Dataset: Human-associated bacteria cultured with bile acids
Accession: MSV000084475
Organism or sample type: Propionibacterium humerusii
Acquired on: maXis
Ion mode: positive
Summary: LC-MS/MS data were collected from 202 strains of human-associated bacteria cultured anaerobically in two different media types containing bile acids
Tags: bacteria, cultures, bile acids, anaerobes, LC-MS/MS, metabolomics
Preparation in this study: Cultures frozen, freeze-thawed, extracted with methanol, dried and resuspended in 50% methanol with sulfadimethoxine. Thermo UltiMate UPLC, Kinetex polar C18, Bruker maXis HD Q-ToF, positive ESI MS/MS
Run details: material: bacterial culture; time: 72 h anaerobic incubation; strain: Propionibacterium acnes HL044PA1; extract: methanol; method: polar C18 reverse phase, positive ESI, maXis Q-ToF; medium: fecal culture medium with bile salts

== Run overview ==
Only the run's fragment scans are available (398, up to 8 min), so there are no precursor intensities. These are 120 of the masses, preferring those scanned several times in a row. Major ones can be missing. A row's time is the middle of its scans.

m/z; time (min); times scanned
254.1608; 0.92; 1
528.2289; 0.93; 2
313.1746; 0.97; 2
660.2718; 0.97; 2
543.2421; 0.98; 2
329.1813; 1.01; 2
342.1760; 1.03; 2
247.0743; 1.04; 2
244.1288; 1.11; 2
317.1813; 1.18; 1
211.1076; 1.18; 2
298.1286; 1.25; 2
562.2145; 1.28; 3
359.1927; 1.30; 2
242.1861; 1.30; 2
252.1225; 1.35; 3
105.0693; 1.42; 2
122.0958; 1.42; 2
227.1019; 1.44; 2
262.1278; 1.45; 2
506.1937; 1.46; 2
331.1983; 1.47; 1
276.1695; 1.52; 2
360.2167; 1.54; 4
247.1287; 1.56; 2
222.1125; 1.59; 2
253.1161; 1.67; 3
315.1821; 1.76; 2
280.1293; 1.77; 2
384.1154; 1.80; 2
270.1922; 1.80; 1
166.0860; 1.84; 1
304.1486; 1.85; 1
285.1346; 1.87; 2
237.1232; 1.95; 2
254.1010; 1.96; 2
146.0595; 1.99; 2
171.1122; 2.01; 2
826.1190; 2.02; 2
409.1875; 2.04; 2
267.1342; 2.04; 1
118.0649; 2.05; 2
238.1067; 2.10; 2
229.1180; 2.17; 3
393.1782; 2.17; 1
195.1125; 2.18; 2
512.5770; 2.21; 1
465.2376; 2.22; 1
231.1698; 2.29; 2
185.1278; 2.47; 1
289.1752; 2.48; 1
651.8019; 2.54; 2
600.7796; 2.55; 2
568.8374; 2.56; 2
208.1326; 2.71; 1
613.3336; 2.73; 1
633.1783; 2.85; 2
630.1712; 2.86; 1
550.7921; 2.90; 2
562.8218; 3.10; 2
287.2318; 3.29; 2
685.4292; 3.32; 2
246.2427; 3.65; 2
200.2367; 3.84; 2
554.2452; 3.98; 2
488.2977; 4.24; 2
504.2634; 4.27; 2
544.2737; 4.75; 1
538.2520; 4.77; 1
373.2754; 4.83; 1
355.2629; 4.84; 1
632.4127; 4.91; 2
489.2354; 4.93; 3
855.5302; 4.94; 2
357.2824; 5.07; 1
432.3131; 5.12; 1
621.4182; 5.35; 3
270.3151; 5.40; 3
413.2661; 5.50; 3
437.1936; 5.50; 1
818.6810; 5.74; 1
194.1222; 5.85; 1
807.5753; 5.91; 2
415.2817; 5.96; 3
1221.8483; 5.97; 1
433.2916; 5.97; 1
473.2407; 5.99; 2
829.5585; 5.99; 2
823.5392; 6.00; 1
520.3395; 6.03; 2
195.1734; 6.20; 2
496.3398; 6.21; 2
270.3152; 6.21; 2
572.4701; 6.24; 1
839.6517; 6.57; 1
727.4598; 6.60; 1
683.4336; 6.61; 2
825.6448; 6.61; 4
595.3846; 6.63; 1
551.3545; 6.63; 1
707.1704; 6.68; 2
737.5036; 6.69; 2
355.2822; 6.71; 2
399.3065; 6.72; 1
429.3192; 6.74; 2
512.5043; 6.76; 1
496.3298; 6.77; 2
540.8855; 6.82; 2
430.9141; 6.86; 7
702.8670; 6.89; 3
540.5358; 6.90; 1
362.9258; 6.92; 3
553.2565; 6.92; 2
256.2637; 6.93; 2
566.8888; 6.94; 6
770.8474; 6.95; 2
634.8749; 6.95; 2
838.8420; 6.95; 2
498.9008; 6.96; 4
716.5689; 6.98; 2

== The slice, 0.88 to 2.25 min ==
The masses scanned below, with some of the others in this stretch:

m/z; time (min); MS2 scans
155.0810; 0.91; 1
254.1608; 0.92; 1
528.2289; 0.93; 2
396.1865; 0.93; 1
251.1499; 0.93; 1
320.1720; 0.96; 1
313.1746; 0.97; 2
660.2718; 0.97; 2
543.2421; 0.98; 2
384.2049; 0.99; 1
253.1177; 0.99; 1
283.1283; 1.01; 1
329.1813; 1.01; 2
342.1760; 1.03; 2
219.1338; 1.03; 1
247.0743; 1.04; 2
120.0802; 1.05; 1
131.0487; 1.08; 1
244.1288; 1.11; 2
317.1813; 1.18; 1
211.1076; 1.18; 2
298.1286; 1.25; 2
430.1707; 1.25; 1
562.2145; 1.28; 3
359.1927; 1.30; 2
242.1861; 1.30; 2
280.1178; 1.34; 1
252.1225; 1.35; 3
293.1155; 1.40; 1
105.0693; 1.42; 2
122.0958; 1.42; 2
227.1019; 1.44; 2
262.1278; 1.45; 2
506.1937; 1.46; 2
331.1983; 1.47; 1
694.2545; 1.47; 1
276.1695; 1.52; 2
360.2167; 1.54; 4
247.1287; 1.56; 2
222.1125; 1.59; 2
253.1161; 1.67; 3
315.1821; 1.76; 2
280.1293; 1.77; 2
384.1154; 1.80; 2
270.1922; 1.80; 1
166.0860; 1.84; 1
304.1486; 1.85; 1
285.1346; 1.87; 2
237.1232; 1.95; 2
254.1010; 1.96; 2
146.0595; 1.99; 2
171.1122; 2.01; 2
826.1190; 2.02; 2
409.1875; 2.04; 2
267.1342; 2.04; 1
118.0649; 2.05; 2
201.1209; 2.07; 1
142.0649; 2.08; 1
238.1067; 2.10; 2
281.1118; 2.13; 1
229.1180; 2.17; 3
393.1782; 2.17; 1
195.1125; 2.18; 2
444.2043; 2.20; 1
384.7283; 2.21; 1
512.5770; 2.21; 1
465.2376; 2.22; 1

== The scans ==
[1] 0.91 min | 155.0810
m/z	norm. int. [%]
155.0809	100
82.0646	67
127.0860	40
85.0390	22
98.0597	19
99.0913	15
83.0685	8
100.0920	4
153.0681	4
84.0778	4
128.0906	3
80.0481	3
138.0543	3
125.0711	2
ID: Likely Cyclo-prolylglycine, O=C1NCC(=O)N2CCCC12 or a close isomer (C7H10N2O2, [M+H]+). Class: Carboxylic acids and derivatives.
Peak formulas, by exact mass: m/z 82.0646 C5H8N+ (loss of C2H3NO2); m/z 85.0390 C3H5N2O+ (loss of C4H6O); m/z 98.0597 C5H8NO+ (loss of C2H3NO); m/z 99.0913 C5H11N2+ (loss of C2O2); m/z 127.0860 C6H11N2O+ (loss of CO); m/z 138.0543 C7H8NO2+ (loss of NH3); m/z 155.0809 C7H11N2O2+ (precursor)

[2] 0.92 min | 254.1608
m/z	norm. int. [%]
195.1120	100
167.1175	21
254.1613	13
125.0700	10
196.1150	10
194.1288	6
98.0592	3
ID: [M+H]+ of C11H19N5O2; a weak lead is Verpacamide A, NC(N)=NCCCC1NC(=O)C2CCCN2C1=O or something close to it. Class: Carboxylic acids and derivatives.
Peak formulas, by exact mass: m/z 167.1175 C9H15N2O+ (loss of C2H5N3O); m/z 194.1288 C10H16N3O+ (loss of CH4N2O); m/z 195.1120 C10H15N2O2+ (loss of CH5N3); m/z 254.1613 C11H20N5O2+ (precursor)

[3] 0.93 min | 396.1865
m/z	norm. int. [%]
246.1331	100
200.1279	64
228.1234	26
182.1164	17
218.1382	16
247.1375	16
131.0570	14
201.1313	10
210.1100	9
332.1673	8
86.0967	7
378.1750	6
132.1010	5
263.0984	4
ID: C16H30NO10+; most likely C16H29NO10 as [M+H]+. No structure assigned.
Peak formulas, by exact mass: m/z 86.0967 C5H12N+; m/z 132.1010 C6H14NO2+; m/z 200.1279 C10H18NO3+ (loss of C6H12O7); m/z 218.1382 C10H20NO4+ (loss of C6H10O6); m/z 228.1234 C11H18NO4+ (loss of C5H12O6); m/z 246.1331 C11H20NO5+ (loss of C5H10O5); m/z 378.1750 C16H28NO9+ (loss of H2O)

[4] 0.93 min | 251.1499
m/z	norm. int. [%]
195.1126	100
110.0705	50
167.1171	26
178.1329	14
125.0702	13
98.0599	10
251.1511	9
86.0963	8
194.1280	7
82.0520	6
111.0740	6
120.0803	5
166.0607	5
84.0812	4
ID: C12H19N4O2+; most likely C12H18N4O2 as [M+H]+. No structure assigned. Class: Carboxylic acids and derivatives.
Peak formulas, by exact mass: m/z 84.0812 C5H10N+ (loss of C7H9N3O2); m/z 86.0963 C5H12N+ (loss of C7H7N3O2); m/z 98.0599 C5H8NO+ (loss of C7H11N3O); m/z 110.0705 C5H8N3+ (loss of C7H11NO2); m/z 120.0803 C8H10N+ (loss of C4H9N3O2); m/z 125.0702 C6H9N2O+ (loss of C6H10N2O); m/z 166.0607 C7H8N3O2+ (loss of C5H11N); m/z 167.1171 C9H15N2O+ (loss of C3H4N2O); m/z 178.1329 C10H16N3+ (loss of C2H3NO2); m/z 194.1280 C10H16N3O+ (loss of C2H3NO); m/z 195.1126 C10H15N2O2+ (loss of C2H4N2); m/z 251.1511 C12H19N4O2+ (precursor)
Structure candidates for C12H18N4O2 [M+H]+, most likely first: Cyclo(histidyl-leucyl), CC(C)CC1NC(=O)C(Cc2cnc[nH]2)NC1=O: 0.37; not listed: 0.63

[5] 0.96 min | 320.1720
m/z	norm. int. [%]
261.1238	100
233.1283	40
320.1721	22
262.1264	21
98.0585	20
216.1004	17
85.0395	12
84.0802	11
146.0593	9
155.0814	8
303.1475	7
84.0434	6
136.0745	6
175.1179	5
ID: [M+H]+ of C15H21N5O3; a weak lead is N=C(N)NCCCC1NC(=O)C(Cc2ccc(O)cc2)NC1=O or something close to it.
Peak formulas, by exact mass: m/z 84.0802 C5H10N+; m/z 85.0395 C3H5N2O+; m/z 146.0593 C9H8NO+ (loss of C6H14N4O2); m/z 155.0814 C7H11N2O2+ (loss of C8H11N3O); m/z 175.1179 C6H15N4O2+ (loss of C9H7NO); m/z 216.1004 C11H12N4O+•; m/z 233.1283 C13H17N2O2+ (loss of C2H5N3O); m/z 261.1238 C14H17N2O3+ (loss of CH5N3); m/z 320.1721 C15H22N5O3+ (precursor)

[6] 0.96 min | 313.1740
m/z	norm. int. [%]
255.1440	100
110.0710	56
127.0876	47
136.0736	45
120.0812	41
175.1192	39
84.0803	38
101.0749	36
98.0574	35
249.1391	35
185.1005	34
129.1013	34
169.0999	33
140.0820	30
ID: Low-mass fragments fit 120.0812 C8H10N+, 110.0710 C5H8N3+, 84.0803 C5H10N+. Commonly read as 120.0812 (phenylalanine immonium), 110.0710 (histidine immonium), 84.0803 (lysine or pipecolate immonium), though other structures fit.

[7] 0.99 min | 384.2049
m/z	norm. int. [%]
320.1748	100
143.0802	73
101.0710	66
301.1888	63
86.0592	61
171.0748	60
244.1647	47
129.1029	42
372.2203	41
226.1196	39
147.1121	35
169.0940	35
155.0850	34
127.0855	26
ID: Low-mass fragments fit 155.0850 C12H11+, 147.1121 C6H15N2O2+, 129.1029 C6H13N2O+, 101.0710 C4H9N2O+, 86.0592 C4H8NO+.

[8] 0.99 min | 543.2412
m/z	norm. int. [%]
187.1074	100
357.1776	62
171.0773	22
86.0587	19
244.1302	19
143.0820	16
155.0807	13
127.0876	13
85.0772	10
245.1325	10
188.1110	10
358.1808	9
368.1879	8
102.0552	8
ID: C22H35N6O10+; most likely C22H34N6O10 as [M+H]+. No structure assigned.
Peak formulas, by exact mass: m/z 102.0552 C4H8NO2+; m/z 127.0876 C6H11N2O+; m/z 143.0820 C6H11N2O2+; m/z 155.0807 C7H11N2O2+; m/z 171.0773 C7H11N2O3+; m/z 187.1074 C8H15N2O3+

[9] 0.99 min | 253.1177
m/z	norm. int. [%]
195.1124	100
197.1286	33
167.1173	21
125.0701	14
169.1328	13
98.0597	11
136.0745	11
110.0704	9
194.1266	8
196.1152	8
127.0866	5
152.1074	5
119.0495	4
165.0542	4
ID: Best ion formula, uncertain: C12H17N2O4+. The call may need more than this one scan.
Peak formulas, by exact mass: m/z 98.0597 C5H8NO+ (loss of C7H9NO3); m/z 125.0701 C6H9N2O+ (loss of C6H8O3); m/z 127.0866 C6H11N2O+ (loss of C6H6O3); m/z 152.1074 C9H14NO+ (loss of C3H3NO3); m/z 167.1173 C9H15N2O+ (loss of C3H2O3); m/z 169.1328 C9H17N2O+ (loss of C3O3); m/z 195.1124 C10H15N2O2+ (loss of C2H2O2); m/z 197.1286 C10H17N2O2+ (loss of C2O2)
Structure candidates for C12H16N2O4 [M+H]+, most likely first: Ser-phe, NC(CO)C(=O)NC(Cc1ccccc1)C(=O)O: 0.40; not listed: 0.60

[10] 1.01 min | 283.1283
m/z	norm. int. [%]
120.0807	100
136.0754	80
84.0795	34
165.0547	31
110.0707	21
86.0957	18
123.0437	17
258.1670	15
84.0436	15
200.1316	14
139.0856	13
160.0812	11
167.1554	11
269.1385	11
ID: C13H19N2O5+; most likely C13H18N2O5 as [M+H]+. No structure assigned. Class: Carboxylic acids and derivatives. This scan alone may not settle the call.
Peak formulas, by exact mass: m/z 84.0436 C4H6NO+ (loss of C9H13NO4); m/z 86.0957 C5H12N+ (loss of C8H7NO5); m/z 120.0807 C8H10N+ (loss of C5H9NO5); m/z 123.0437 C7H7O2+ (loss of C6H12N2O3); m/z 136.0754 C8H10NO+ (loss of C5H9NO4); m/z 139.0856 C7H11N2O+ (loss of C6H8O4); m/z 165.0547 C9H9O3+ (loss of C4H10N2O2)
Structure candidates for C13H18N2O5 [M+H]+, most likely first: Thr-Tyr, CC(O)C(N)C(=O)NC(Cc1ccc(O)cc1)C(=O)O: 0.17; not listed: 0.83

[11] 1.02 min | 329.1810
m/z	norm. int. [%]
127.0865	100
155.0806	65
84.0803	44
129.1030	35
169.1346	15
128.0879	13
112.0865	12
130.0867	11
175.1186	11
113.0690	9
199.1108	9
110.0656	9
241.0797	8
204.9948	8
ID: Best ion formula, uncertain: C14H25N4O5+. This scan alone may not settle the call.
Peak formulas, by exact mass: m/z 84.0803 C5H10N+; m/z 112.0865 C5H10N3+; m/z 127.0865 C6H11N2O+; m/z 129.1030 C6H13N2O+; m/z 130.0867 C6H12NO2+ (loss of C8H13N3O3); m/z 155.0806 C7H11N2O2+ (loss of C7H14N2O3); m/z 175.1186 C6H15N4O2+ (loss of C8H10O3)

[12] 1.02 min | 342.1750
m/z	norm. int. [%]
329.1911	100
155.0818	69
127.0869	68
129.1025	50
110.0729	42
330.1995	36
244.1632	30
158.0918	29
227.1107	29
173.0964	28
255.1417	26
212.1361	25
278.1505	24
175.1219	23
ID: Low-mass fragments fit 158.0918 C6H12N3O2+, 129.1025 C6H13N2O+, 127.0869 C6H11N2O+.

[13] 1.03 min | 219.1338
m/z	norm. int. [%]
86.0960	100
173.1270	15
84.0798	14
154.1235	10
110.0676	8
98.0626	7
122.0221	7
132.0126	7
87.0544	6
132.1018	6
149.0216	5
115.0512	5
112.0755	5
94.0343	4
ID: [M+H]+ of C9H18N2O4; a weak lead is Serylleucine, CC(C)CC(NC(=O)C(N)CO)C(=O)O or something close to it. Class: Carboxylic acids and derivatives.
Peak formulas, by exact mass: m/z 84.0798 C5H10N+ (loss of C4H9NO4); m/z 86.0960 C5H12N+ (loss of C4H7NO4); m/z 87.0544 C3H7N2O+ (loss of C6H12O3); m/z 112.0755 C6H10NO+ (loss of C3H9NO3); m/z 132.1018 C6H14NO2+ (loss of C3H5NO2)

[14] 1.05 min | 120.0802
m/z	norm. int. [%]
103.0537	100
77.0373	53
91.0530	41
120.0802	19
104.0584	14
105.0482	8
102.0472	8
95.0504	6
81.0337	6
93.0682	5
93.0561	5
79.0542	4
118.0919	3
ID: The ion is C8H10N+. This scan alone may not settle the call.

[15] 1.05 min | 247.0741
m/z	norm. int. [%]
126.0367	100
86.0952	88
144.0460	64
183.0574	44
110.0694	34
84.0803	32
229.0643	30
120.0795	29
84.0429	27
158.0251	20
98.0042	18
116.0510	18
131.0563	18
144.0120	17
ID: Best ion formula, uncertain: C9H15N2O4S+. This scan alone may not settle the call.

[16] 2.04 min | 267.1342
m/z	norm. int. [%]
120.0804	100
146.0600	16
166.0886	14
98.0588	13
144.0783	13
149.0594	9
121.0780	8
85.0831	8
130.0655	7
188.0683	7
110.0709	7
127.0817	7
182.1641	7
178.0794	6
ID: Best ion formula, uncertain: C13H19N2O4+. Class: Carboxylic acids and derivatives.
Peak formulas, by exact mass: m/z 120.0804 C8H10N+ (loss of C5H9NO4); m/z 130.0655 C9H8N+ (loss of C4H11NO4); m/z 146.0600 C9H8NO+ (loss of C4H11NO3); m/z 149.0594 C9H9O2+ (loss of C4H10N2O2)

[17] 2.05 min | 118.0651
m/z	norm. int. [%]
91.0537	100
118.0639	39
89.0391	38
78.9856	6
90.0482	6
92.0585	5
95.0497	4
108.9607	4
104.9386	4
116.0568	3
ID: The ion is C8H8N+. This scan alone may not settle the call.
Peak formulas, by exact mass: m/z 89.0391 C7H5+ (loss of CH3N); m/z 91.0537 C7H7+ (loss of HCN)

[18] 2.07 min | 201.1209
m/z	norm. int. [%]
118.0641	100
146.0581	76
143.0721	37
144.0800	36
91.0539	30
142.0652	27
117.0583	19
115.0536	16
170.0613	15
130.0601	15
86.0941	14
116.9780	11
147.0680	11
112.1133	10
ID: No confident match or formula.

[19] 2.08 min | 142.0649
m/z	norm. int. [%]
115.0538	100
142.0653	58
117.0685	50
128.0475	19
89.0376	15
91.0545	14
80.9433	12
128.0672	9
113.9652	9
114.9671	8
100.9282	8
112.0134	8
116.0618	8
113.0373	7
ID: Best ion formula, uncertain: C10H8N+. This scan alone may not settle the call.
Peak formulas, by exact mass: m/z 89.0376 C7H5+ (loss of C3H3N); m/z 115.0538 C9H7+ (loss of HCN); m/z 142.0653 C10H8N+ (precursor)

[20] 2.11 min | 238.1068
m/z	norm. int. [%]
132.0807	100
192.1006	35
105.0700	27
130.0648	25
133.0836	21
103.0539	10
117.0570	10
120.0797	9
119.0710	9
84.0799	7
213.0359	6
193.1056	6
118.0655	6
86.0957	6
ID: [M+H]+ of C12H15NO4; a weak lead is 2-[(2-methoxyacetyl)amino]-3-phenylpropanoic acid, COCC(=O)NC(Cc1ccccc1)C(=O)O or something close to it. Class: Carboxylic acids and derivatives.
Peak formulas, by exact mass: m/z 84.0799 C5H10N+ (loss of C7H6O4); m/z 86.0957 C5H12N+ (loss of C7H4O4); m/z 103.0539 C8H7+ (loss of C4H9NO4); m/z 105.0700 C8H9+ (loss of C4H7NO4); m/z 117.0570 C8H7N+•; m/z 118.0655 C8H8N+ (loss of C4H8O4); m/z 119.0710 C5H11O3+ (loss of C7H5NO); m/z 130.0648 C9H8N+ (loss of C3H8O4); m/z 132.0807 C9H10N+ (loss of C3H6O4)
Structure candidates for C12H15NO4 [M+H]+, most likely first: 2-[(2-methoxyacetyl)amino]-3-phenylpropanoic acid, COCC(=O)NC(Cc1ccccc1)C(=O)O: 0.34; N-lactoyl-phenylalanine, CC(O)C(=O)NC(Cc1ccccc1)C(=O)O: 0.05; not listed: 0.61

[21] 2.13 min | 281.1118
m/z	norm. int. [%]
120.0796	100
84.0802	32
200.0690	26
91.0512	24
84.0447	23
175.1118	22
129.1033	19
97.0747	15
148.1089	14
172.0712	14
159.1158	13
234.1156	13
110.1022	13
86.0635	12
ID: The ion is C13H17N2O5+. This scan alone may not settle the call.

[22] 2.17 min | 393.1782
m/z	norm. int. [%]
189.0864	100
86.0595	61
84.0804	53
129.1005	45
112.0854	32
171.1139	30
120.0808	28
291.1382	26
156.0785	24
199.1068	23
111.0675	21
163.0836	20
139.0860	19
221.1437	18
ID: Best ion formula, uncertain: C18H25N4O6+. This scan alone may not settle the call.

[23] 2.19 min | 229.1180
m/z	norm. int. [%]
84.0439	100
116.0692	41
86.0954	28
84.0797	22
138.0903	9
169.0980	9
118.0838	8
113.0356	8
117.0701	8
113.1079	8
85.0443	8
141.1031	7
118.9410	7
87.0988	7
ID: The ion is C10H17N2O4+. Class: Carboxylic acids and derivatives. This scan alone may not settle the call.
Peak formulas, by exact mass: m/z 84.0439 C4H6NO+ (loss of C6H11NO3); m/z 113.1079 C6H13N2+ (loss of C4H4O4); m/z 138.0903 C8H12NO+ (loss of C2H5NO3); m/z 141.1031 C7H13N2O+ (loss of C3H4O3); m/z 169.0980 C8H13N2O2+ (loss of C2H4O2)
Structure candidates for C10H16N2O4 [M+H]+, most likely first: 3-(3,6-dioxo-5-propan-2-ylpiperazin-2-yl)propanoic acid, CC(C)C1NC(=O)C(CCC(=O)O)NC1=O: 0.17; Pyroglutamylvaline, CC(C)C(NC(=O)C1CCC(=O)N1)C(=O)O: 0.12; not listed: 0.71

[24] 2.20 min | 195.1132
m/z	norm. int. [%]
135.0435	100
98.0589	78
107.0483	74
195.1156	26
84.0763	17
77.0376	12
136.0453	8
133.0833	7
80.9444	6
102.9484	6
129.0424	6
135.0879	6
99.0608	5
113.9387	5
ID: The ion is C10H15N2O2+. This scan alone may not settle the call.
Peak formulas, by exact mass: m/z 77.0376 C6H5+ (loss of C4H10N2O2); m/z 107.0483 C7H7O+ (loss of C3H8N2O); m/z 135.0435 C8H7O2+ (loss of C2H8N2)

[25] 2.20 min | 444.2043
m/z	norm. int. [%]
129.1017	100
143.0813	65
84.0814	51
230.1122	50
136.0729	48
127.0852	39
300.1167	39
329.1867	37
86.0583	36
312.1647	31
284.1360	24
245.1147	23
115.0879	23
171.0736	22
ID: Low-mass fragments fit 143.0813 C6H11N2O2+, 84.0814 C5H10N+. Commonly read as 84.0814 (lysine or pipecolate immonium), though other structures fit.

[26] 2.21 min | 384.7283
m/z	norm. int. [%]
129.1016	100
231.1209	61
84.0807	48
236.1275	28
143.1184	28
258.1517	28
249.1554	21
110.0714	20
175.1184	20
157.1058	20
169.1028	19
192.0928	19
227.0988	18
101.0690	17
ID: Low-mass fragments fit 143.1184 C7H15N2O+, 84.0807 C5H10N+. Commonly read as 84.0807 (lysine or pipecolate immonium), though other structures fit.

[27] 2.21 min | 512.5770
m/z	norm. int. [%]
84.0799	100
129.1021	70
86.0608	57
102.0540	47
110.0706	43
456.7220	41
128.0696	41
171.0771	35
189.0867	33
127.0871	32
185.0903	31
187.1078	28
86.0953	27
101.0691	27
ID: Low-mass fragments fit 127.0871 C6H11N2O+, 110.0706 C5H8N3+, 86.0608 C4H8NO+, 84.0799 C5H10N+. Commonly read as 110.0706 (histidine immonium), 84.0799 (lysine or pipecolate immonium), though other structures fit.

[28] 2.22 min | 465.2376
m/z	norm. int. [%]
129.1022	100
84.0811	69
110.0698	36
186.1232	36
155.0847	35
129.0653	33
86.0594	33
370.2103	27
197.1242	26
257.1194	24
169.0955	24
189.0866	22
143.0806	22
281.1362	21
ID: Low-mass fragments fit 155.0847 C12H11+, 143.0806 C6H11N2O2+, 129.0653 C5H9N2O2+, 86.0594 C4H8NO+, 84.0811 C5H10N+. Commonly read as 84.0811 (lysine or pipecolate immonium), though other structures fit.

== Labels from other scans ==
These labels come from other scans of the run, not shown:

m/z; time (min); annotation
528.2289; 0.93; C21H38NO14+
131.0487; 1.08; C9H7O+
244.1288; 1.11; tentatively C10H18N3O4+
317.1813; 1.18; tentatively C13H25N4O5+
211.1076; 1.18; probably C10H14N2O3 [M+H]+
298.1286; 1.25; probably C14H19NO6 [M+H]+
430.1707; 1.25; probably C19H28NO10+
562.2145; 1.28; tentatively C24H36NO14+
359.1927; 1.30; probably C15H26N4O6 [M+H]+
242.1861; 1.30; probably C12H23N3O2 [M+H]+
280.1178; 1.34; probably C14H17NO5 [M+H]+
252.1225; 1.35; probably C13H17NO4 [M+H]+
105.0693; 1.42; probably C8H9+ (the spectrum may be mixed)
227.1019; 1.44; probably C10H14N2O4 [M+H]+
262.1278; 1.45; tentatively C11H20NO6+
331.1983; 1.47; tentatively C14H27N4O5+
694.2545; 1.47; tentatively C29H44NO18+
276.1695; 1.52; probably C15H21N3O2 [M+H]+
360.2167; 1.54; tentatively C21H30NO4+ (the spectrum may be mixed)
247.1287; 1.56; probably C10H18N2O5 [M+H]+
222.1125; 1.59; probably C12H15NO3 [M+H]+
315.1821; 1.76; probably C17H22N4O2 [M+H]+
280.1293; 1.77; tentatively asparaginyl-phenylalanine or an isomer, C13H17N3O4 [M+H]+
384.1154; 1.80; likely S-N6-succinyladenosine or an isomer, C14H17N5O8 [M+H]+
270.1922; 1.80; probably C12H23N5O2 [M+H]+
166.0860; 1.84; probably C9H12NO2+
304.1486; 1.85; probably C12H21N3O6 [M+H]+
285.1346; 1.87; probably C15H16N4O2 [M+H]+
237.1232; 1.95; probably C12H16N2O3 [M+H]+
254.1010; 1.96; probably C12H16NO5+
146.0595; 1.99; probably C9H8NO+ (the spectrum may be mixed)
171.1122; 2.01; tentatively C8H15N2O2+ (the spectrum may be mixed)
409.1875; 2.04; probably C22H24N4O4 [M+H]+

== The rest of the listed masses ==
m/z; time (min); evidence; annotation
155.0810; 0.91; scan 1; likely Cyclo-prolylglycine or an isomer, C7H10N2O2 [M+H]+
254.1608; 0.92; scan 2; tentatively Verpacamide A or an isomer, C11H19N5O2 [M+H]+
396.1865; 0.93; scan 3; probably C16H29NO10 [M+H]+
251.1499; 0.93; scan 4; probably C12H18N4O2 [M+H]+
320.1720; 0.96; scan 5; tentatively N=C(N)NCCCC1NC(=O)C(Cc2ccc(O)cc2)NC1=O or an isomer, C15H21N5O3 [M+H]+
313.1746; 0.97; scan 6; not assigned
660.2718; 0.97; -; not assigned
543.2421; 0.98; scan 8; probably C22H34N6O10 [M+H]+
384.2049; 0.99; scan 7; not assigned
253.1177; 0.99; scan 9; tentatively C12H17N2O4+
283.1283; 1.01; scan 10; probably C13H18N2O5 [M+H]+
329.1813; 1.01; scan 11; tentatively C14H25N4O5+
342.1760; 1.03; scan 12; not assigned
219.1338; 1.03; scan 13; tentatively Serylleucine or an isomer, C9H18N2O4 [M+H]+
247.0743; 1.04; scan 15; tentatively C9H15N2O4S+
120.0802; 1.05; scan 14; probably C8H10N+
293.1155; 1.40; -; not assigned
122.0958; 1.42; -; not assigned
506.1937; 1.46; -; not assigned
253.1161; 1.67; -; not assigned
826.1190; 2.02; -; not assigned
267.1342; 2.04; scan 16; tentatively C13H19N2O4+
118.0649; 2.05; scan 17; probably C8H8N+
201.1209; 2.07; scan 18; not assigned
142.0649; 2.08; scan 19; tentatively C10H8N+
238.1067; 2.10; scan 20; tentatively 2-[(2-methoxyacetyl)amino]-3-phenylpropanoic acid or an isomer, C12H15NO4 [M+H]+
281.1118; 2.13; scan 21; probably C13H17N2O5+
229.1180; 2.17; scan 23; probably C10H17N2O4+
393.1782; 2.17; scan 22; tentatively C18H25N4O6+
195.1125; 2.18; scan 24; probably C10H15N2O2+
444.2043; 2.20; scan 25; not assigned
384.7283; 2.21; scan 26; not assigned
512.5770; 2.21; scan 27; not assigned
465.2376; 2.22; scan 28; not assigned